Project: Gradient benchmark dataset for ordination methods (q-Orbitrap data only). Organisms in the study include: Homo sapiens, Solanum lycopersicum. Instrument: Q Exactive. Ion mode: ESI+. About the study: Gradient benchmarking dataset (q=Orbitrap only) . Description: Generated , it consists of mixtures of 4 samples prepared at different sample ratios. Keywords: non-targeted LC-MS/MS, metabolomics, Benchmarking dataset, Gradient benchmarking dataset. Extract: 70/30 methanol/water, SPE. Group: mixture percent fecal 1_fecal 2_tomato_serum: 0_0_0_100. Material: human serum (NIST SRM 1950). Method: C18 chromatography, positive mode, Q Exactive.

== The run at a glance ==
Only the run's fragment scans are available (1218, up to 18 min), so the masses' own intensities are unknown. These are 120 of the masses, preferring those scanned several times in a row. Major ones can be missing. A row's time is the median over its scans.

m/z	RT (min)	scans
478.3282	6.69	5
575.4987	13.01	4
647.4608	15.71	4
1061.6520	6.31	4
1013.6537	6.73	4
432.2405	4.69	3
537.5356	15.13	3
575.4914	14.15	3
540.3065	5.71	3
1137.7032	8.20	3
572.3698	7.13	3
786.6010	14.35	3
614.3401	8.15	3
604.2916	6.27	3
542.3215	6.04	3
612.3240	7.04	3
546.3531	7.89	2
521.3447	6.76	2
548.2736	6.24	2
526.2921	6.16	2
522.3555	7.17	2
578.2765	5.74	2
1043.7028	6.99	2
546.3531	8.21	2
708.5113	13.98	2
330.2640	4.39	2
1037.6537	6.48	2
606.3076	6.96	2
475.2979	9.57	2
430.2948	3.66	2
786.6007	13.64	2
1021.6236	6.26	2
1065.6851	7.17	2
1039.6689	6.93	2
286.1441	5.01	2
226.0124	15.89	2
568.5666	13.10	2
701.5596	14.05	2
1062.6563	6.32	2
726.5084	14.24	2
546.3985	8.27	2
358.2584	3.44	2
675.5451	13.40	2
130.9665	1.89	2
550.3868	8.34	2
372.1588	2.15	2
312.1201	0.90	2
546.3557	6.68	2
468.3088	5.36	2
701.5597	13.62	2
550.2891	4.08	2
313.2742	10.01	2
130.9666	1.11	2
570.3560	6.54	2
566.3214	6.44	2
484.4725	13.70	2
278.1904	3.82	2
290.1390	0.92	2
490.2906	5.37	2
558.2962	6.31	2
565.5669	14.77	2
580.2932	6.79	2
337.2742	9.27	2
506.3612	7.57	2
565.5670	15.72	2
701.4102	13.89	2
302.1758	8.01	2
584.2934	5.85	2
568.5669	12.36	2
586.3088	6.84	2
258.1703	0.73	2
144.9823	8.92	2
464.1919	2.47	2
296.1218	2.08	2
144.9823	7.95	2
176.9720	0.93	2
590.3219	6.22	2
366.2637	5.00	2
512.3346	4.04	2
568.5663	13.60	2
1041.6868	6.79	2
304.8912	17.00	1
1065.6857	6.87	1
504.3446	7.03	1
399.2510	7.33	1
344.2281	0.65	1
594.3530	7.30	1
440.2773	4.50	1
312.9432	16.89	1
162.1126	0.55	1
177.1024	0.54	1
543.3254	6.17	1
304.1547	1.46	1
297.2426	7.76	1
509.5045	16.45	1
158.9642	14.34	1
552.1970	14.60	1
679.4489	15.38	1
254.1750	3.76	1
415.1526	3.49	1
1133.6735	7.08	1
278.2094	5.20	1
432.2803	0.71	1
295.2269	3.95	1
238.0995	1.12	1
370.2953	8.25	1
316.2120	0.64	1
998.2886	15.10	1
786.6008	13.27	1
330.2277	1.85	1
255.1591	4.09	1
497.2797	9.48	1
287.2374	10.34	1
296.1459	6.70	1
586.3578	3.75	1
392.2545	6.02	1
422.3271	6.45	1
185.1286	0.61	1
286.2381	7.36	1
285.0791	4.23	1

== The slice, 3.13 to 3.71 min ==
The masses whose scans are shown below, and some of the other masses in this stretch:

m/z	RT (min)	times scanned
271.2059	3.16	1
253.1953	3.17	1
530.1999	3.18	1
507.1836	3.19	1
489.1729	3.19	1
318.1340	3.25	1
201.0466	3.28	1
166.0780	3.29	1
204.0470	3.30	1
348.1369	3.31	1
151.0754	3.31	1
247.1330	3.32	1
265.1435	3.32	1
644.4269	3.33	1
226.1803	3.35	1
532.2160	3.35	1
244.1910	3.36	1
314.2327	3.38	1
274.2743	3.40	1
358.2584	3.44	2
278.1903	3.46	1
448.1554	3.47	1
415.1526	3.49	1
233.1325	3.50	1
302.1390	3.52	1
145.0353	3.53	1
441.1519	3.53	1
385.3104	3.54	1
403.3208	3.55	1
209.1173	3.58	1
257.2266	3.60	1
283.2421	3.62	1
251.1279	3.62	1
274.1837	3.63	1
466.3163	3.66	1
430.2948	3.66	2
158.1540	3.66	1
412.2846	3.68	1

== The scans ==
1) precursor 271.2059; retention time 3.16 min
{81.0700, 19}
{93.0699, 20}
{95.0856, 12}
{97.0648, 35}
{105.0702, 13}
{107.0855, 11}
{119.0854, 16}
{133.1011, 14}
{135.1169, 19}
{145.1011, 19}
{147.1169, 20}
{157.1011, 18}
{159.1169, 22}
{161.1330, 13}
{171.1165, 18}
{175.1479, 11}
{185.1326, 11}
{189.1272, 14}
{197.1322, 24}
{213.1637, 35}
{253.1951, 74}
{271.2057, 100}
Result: Ion formula C19H27O+; adduct and structure open. Likely class: Steroids and steroid derivatives.
Annotated peaks: 271.2057 precursor | 253.1951 C19H25+ (H2O lost) | 213.1637 C16H21+ (C3H6O lost) | 197.1322 C15H17+ (C4H10O lost) | 189.1272 C13H17O+ (C6H10 lost) | 185.1326 C14H17+ (C5H10O lost) | 175.1479 C13H19+ (C6H8O lost) | 171.1165 C13H15+ (C6H12O lost) | 161.1330 C12H17+ (C7H10O lost) | 159.1169 C12H15+ (C7H12O lost) | 157.1011 C12H13+ (C7H14O lost) | 147.1169 C11H15+ (C8H12O lost) | 145.1011 C11H13+ (C8H14O lost) | 135.1169 C10H15+ (C9H12O lost) | 133.1011 C10H13+ (C9H14O lost) | 119.0854 C9H11+ (C10H16O lost) | 107.0855 C8H11+ (C11H16O lost) | 105.0702 C8H9+ (C11H18O lost) | 97.0648 C6H9O+ (C13H18 lost) | 95.0856 C7H11+ (C12H16O lost) | 93.0699 C7H9+ (C12H18O lost) | 81.0700 C6H9+ (C13H18O lost)

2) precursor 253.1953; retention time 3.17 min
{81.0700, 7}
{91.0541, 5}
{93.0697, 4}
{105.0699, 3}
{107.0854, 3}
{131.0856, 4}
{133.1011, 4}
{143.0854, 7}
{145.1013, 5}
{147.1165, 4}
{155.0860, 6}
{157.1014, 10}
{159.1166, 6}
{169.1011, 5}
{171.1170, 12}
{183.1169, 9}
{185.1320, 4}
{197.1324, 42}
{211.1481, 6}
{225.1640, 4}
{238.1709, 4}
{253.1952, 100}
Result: Ion formula C19H25+; adduct and structure open.
Annotated peaks: 253.1952 precursor | 238.1709 C18H22+• | 225.1640 C17H21+ (C2H4 lost) | 211.1481 C16H19+ (C3H6 lost) | 197.1324 C15H17+ (C4H8 lost) | 185.1320 C14H17+ (C5H8 lost) | 183.1169 C14H15+ (C5H10 lost) | 171.1170 C13H15+ (C6H10 lost) | 169.1011 C13H13+ (C6H12 lost) | 159.1166 C12H15+ (C7H10 lost) | 157.1014 C12H13+ (C7H12 lost) | 155.0860 C12H11+ (C7H14 lost) | 147.1165 C11H15+ (C8H10 lost) | 145.1013 C11H13+ (C8H12 lost) | 143.0854 C11H11+ (C8H14 lost) | 133.1011 C10H13+ (C9H12 lost) | 131.0856 C10H11+ (C9H14 lost) | 107.0854 C8H11+ (C11H14 lost) | 105.0699 C8H9+ (C11H16 lost) | 93.0697 C7H9+ (C12H16 lost) | 91.0541 C7H7+ (C12H18 lost) | 81.0700 C6H9+ (C13H16 lost)

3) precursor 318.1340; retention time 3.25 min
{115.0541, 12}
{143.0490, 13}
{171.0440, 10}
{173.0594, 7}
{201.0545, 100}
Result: Ion formula C17H20NO5+; adduct and structure open.
Annotated peaks: 201.0545 C12H9O3+ (C5H11NO2 lost) | 173.0594 C11H9O2+ (C6H11NO3 lost) | 171.0440 C11H7O2+ (C6H13NO3 lost) | 143.0490 C10H7O+ (C7H13NO4 lost) | 115.0541 C9H7+

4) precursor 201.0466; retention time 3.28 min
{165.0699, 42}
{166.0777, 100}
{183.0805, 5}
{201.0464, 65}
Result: Ion formula C13H10Cl+; adduct and structure open.
Annotated peaks: 201.0464 precursor | 166.0777 C13H10+• | 165.0699 C13H9+ (HCl lost)

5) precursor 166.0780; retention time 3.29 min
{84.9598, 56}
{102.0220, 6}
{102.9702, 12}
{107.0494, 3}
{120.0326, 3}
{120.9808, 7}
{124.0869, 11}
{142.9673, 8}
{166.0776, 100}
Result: No formula scored well. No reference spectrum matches.

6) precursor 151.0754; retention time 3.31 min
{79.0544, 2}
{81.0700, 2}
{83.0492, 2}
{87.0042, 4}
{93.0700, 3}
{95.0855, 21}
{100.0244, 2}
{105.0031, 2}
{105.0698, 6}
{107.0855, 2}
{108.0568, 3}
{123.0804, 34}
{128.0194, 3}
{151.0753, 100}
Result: Ion formula C9H11O2+; adduct and structure open.
Annotated peaks: 151.0753 precursor | 123.0804 C8H11O+ (CO lost) | 107.0855 C8H11+ (CO2 lost) | 105.0698 C8H9+ (CH2O2 lost) | 95.0855 C7H11+ (C2O2 lost) | 93.0700 C7H9+ (C2H2O2 lost) | 83.0492 C5H7O+ (C4H4O lost) | 81.0700 C6H9+ (C3H2O2 lost) | 79.0544 C6H7+ (C3H4O2 lost)

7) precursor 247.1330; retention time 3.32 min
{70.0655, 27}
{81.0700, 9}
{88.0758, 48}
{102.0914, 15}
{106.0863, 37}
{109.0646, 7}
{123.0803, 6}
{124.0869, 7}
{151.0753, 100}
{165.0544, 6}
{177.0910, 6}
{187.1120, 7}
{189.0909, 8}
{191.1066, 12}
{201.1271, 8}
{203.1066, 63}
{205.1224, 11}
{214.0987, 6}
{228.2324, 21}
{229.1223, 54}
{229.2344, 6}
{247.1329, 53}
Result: Neutral losses: H2O to 229.1223, C2H2O to 205.1224. Low-mass fragments fit 124.0869 C6H10N3+, 123.0803 C8H11O+, 109.0646 C7H9O+, 102.0914 C5H12NO+, 88.0758 C4H10NO+, 81.0700 C6H9+, 70.0655 C4H8N+. Often a marker: 70.0655 (proline immonium); isomers are possible. No formula scored well. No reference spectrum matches.

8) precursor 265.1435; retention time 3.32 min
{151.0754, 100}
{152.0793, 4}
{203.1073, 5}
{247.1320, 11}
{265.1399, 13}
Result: Putatively Gamma-CEHC (C15H20O4, [M+H]+): Cc1c(O)cc2c(c1C)OC(C)(CCC(=O)O)CC2.
Annotated peaks: 247.1320 C15H19O3+ (H2O lost) | 203.1073 C13H15O2+ (C2H6O2 lost) | 151.0754 C9H11O2+ (C6H10O2 lost)

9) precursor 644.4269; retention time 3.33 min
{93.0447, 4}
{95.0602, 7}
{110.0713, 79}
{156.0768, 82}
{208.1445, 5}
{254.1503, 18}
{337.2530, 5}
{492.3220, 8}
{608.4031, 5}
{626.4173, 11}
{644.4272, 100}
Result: C36H58N3O7+; most likely C36H57N3O7 as [M+H]+. No structure assigned. Likely class: Steroids and steroid derivatives.
Annotated peaks: 644.4272 precursor | 626.4173 C36H56N3O6+ (H2O lost) | 337.2530 C24H33O+ | 254.1503 C12H20N3O3+ | 208.1445 C11H18N3O+ | 156.0768 C6H10N3O2+ | 110.0713 C5H8N3+ | 95.0602 C5H7N2+ | 93.0447 C5H5N2+

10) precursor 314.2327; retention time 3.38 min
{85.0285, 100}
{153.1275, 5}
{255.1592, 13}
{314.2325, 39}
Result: acylcarnitine; CAR 10:1; C17H31NO4; [M+H]+.
Annotated peaks: 314.2325 precursor | 255.1592 C14H23O4+ (C3H9N lost) | 153.1275 C10H17O+ (C7H15NO3 lost) | 85.0285 C4H5O2+

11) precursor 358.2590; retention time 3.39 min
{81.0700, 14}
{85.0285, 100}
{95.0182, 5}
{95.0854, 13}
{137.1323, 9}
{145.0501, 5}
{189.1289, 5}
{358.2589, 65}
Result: Ion formula C19H36NO5+; adduct and structure open. Likely class: Fatty Acyls.
Annotated peaks: 358.2589 precursor | 145.0501 C6H9O4+ | 137.1323 C10H17+ | 95.0854 C7H11+ | 85.0285 C4H5O2+ | 81.0700 C6H9+

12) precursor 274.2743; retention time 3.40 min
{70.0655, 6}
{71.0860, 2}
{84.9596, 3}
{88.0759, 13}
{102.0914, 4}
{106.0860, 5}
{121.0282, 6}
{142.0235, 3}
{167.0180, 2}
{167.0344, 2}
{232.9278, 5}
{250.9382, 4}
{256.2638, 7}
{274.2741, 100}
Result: Ion formula C16H36NO2+; adduct and structure open.
Annotated peaks: 274.2741 precursor | 256.2638 C16H34NO+ (H2O lost) | 71.0860 C5H11+

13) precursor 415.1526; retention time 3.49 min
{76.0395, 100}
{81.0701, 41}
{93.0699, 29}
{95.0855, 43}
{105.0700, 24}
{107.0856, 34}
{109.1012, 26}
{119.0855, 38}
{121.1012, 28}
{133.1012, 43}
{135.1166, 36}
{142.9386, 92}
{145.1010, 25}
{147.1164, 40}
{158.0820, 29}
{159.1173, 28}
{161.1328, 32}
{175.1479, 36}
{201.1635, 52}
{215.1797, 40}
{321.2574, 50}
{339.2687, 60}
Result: Low-mass fragments fit 161.1328 C12H17+, 159.1173 C12H15+, 147.1164 C11H15+, 145.1010 C11H13+, 135.1166 C10H15+, 133.1012 C10H13+, 121.1012 C9H13+, 119.0855 C9H11+, 109.1012 C8H13+, 107.0856 C8H11+, 105.0700 C8H9+, 95.0855 C7H11+, 93.0699 C7H9+, 81.0701 C6H9+, 76.0395 C2H6NO2+. No formula scored well. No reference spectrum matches.

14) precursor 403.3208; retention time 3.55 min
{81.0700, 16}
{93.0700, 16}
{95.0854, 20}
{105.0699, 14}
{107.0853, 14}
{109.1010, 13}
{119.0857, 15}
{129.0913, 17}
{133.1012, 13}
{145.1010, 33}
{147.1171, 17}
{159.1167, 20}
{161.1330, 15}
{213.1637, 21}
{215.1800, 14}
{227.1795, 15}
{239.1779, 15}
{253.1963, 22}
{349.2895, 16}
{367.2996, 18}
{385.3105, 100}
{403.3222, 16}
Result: Ion formula C26H43O3+; adduct and structure open. Likely class: Steroids and steroid derivatives.
Annotated peaks: 403.3222 precursor | 385.3105 C26H41O2+ (H2O lost) | 367.2996 C26H39O+ (2 H2O lost) | 349.2895 C26H37+ (3 H2O lost) | 227.1795 C17H23+ (C9H20O3 lost) | 215.1800 C16H23+ (C10H20O3 lost) | 213.1637 C16H21+ (C10H22O3 lost) | 161.1330 C12H17+ | 159.1167 C12H15+ | 147.1171 C11H15+ | 145.1010 C11H13+ | 133.1012 C10H13+ | 129.0913 C7H13O2+ | 119.0857 C9H11+ | 109.1010 C8H13+ | 107.0853 C8H11+ | 105.0699 C8H9+ | 95.0854 C7H11+ | 93.0700 C7H9+ | 81.0700 C6H9+

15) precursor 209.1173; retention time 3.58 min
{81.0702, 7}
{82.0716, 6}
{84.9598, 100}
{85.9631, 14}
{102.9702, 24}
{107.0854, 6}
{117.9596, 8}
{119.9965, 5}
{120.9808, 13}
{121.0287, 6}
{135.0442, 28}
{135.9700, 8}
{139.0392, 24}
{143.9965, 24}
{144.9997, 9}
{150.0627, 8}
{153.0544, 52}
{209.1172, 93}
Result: Ion formula C12H17O3+; adduct and structure open. A better scan would help confirm this.

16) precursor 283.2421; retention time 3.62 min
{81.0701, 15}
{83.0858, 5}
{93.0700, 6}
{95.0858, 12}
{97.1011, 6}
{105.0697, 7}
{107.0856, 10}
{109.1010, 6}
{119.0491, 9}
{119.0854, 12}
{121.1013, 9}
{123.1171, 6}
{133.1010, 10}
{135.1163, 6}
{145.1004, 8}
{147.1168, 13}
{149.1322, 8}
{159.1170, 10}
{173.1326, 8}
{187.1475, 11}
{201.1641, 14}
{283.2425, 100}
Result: Tentative composition C21H31+.
Candidates for C21H34O2 [M+H-2H2O]+, with the chance of each: C=CC1CCC2C3C(O)CC4CC(O)CCC4(C)C3CCC12C: 0.24 | 3alpha-hydroxy-5alpha-pregnan-20-one, CC(=O)C1CCC2C3CCC4CC(O)CCC4(C)C3CCC12C: 0.06 | none of these: 0.70
Annotated peaks: 283.2425 precursor | 201.1641 C15H21+ (C6H10 lost) | 187.1475 C14H19+ (C7H12 lost) | 173.1326 C13H17+ (C8H14 lost) | 159.1170 C12H15+ (C9H16 lost) | 149.1322 C11H17+ (C10H14 lost) | 147.1168 C11H15+ (C10H16 lost) | 145.1004 C11H13+ (C10H18 lost) | 135.1163 C10H15+ (C11H16 lost) | 133.1010 C10H13+ (C11H18 lost) | 123.1171 C9H15+ (C12H16 lost) | 121.1013 C9H13+ (C12H18 lost) | 119.0854 C9H11+ (C12H20 lost) | 109.1010 C8H13+ (C13H18 lost) | 107.0856 C8H11+ (C13H20 lost) | 105.0697 C8H9+ (C13H22 lost) | 97.1011 C7H13+ (C14H18 lost) | 95.0858 C7H11+ (C14H20 lost) | 93.0700 C7H9+ (C14H22 lost) | 83.0858 C6H11+ | 81.0701 C6H9+

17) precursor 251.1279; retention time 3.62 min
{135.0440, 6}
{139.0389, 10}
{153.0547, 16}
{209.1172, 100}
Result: C14H19O4+; most likely C14H18O4 as [M+H]+. No structure assigned.
Annotated peaks: 209.1172 C12H17O3+ (C2H2O lost) | 153.0547 C8H9O3+ (C6H10O lost) | 139.0389 C7H7O3+ (C7H12O lost) | 135.0440 C8H7O2+ (C6H12O2 lost)

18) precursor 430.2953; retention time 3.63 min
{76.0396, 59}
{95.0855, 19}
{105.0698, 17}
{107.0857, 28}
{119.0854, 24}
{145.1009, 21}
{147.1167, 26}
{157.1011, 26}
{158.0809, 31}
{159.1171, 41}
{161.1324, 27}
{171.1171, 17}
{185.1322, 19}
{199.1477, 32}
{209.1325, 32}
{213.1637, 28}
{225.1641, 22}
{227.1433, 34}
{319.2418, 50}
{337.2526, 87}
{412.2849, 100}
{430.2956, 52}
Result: Ion formula C26H40NO4+; adduct and structure open. Likely class: Steroids and steroid derivatives.
Annotated peaks: 430.2956 precursor | 412.2849 C26H38NO3+ (H2O lost) | 337.2526 C24H33O+ (C2H7NO3 lost) | 319.2418 C24H31+ | 227.1433 C16H19O+ | 225.1641 C17H21+ | 213.1637 C16H21+ | 209.1325 C16H17+ | 199.1477 C15H19+ | 185.1322 C14H17+ | 171.1171 C13H15+ | 161.1324 C12H17+ | 159.1171 C12H15+ | 158.0809 C7H12NO3+ | 157.1011 C12H13+ | 147.1167 C11H15+ | 145.1009 C11H13+ | 119.0854 C9H11+ | 107.0857 C8H11+ | 105.0698 C8H9+ | 95.0855 C7H11+ | 76.0396 C2H6NO2+

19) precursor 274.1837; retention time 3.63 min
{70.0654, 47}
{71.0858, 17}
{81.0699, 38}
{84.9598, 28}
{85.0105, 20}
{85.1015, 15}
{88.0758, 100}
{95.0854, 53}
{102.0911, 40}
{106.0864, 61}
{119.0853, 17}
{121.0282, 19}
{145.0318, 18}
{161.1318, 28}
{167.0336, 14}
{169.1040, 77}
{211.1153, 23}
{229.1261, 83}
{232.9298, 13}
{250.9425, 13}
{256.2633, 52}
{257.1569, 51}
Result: C14H28NO2S+; most likely C14H27NO2S as [M+H]+. No structure assigned.
Annotated peaks: 257.1569 C14H25O2S+ (NH3 lost) | 229.1261 C12H21O2S+ (C2H7N lost) | 211.1153 C12H19OS+ | 169.1040 C10H17S+ (C4H11NO2 lost) | 161.1318 C12H17+ | 145.0318 C6H9O2S+ (C8H19N lost) | 119.0853 C9H11+ | 106.0864 C4H12NO2+ (C10H16S lost) | 102.0911 C5H12NO+ (C9H16OS lost) | 95.0854 C7H11+ (C7H17NO2S lost) | 88.0758 C4H10NO+ (C10H18OS lost) | 85.1015 C6H13+ (C8H15NO2S lost) | 85.0105 C4H5S+ (C10H23NO2 lost) | 81.0699 C6H9+ (C8H19NO2S lost) | 71.0858 C5H11+ | 70.0654 C4H8N+

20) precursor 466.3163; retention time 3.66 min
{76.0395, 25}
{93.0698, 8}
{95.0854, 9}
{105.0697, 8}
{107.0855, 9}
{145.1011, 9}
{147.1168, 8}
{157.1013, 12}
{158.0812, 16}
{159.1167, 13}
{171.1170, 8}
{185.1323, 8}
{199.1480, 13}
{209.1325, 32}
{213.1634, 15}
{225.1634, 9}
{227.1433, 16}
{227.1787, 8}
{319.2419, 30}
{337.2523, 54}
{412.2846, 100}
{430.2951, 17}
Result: Level 2: glycocholic acid | C26H43NO6 | [M+H]+ | CC(CCC(=O)NCC(=O)O)C1CCC2C3C(O)CC4CC(O)CCC4(C)C3CC(O)C12C.
Annotated peaks: 430.2951 C26H40NO4+ (2 H2O lost) | 412.2846 C26H38NO3+ (3 H2O lost) | 337.2523 C24H33O+ | 319.2419 C24H31+ | 227.1787 C17H23+ | 227.1433 C16H19O+ | 225.1634 C17H21+ | 213.1634 C16H21+ | 209.1325 C16H17+ | 199.1480 C15H19+ | 185.1323 C14H17+ | 171.1170 C13H15+ | 159.1167 C12H15+ | 158.0812 C7H12NO3+ | 157.1013 C12H13+ | 147.1168 C11H15+ | 145.1011 C11H13+ | 107.0855 C8H11+ | 105.0697 C8H9+ | 95.0854 C7H11+ | 93.0698 C7H9+ | 76.0395 C2H6NO2+

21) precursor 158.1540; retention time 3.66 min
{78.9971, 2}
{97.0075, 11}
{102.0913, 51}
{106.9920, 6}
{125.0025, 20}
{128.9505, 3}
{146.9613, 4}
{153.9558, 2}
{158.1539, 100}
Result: Ion formula C9H20NO+; adduct and structure open.
Annotated peaks: 158.1539 precursor | 102.0913 C5H12NO+ (C4H8 lost)

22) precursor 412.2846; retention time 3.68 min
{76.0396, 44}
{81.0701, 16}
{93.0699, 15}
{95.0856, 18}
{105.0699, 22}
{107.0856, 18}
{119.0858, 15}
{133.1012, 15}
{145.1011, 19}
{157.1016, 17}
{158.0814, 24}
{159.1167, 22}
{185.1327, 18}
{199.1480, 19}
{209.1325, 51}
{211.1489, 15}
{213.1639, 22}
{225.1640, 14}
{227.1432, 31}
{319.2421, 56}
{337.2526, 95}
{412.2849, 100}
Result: Ion formula C26H38NO3+; adduct and structure open. Likely class: Steroids and steroid derivatives. May be an in-source fragment.
Annotated peaks: 412.2849 precursor | 337.2526 C24H33O+ (C2H5NO2 lost) | 319.2421 C24H31+ (C2H7NO3 lost) | 227.1432 C16H19O+ (C10H19NO2 lost) | 225.1640 C17H21+ (C9H17NO3 lost) | 213.1639 C16H21+ (C10H17NO3 lost) | 211.1489 C16H19+ | 209.1325 C16H17+ | 199.1480 C15H19+ | 185.1327 C14H17+ | 159.1167 C12H15+ | 158.0814 C7H12NO3+ | 157.1016 C12H13+ | 145.1011 C11H13+ | 133.1012 C10H13+ | 119.0858 C9H11+ | 107.0856 C8H11+ | 105.0699 C8H9+ | 95.0856 C7H11+ | 93.0699 C7H9+ | 81.0701 C6H9+ | 76.0396 C2H6NO2+

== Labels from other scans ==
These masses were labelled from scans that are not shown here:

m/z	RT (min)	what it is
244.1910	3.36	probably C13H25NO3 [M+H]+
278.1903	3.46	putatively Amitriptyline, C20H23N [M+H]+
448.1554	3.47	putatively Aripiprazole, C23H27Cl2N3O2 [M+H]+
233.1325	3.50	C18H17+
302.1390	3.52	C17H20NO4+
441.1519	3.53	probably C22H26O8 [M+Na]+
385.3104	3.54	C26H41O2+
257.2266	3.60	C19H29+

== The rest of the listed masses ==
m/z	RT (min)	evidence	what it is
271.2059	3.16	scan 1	C19H27O+
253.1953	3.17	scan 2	C19H25+
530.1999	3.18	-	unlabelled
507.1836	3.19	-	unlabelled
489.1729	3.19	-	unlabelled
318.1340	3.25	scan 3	C17H20NO5+
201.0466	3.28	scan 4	C13H10Cl+
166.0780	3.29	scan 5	unlabelled
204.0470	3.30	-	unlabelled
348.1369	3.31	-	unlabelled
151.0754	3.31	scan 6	C9H11O2+
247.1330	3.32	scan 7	unlabelled
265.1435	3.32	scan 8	putatively Gamma-CEHC, C15H20O4 [M+H]+
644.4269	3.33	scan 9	probably C36H57N3O7 [M+H]+
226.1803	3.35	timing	probably [M+H-H2O]+ of the molecule that gives 244.1910 (C13H25NO3)
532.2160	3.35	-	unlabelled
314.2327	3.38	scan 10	CAR 10:1, C17H31NO4 [M+H]+
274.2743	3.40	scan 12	C16H36NO2+
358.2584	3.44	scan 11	C19H36NO5+
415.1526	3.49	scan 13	unlabelled
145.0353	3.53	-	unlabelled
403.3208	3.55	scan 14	C26H43O3+
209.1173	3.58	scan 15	probably C12H17O3+
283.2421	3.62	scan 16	tentatively C21H31+
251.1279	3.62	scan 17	probably C14H18O4 [M+H]+
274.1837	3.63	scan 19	probably C14H27NO2S [M+H]+
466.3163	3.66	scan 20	putatively glycocholic acid, C26H43NO6 [M+H]+
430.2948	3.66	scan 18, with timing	probably [M+H-2H2O]+ of the molecule that gives 466.3163 (putatively glycocholic acid)
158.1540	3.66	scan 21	C9H20NO+
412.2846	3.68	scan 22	C26H38NO3+

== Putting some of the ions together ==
- At 3.36 min, 2 masses probably come from one molecule, C13H25NO3: 244.1910 [M+H]+ and 226.1803 [M+H-H2O]+.
- At 3.66 min, 2 masses probably come from one molecule, putatively glycocholic acid (C26H43NO6): 466.3163 [M+H]+ and 430.2948 [M+H-2H2O]+.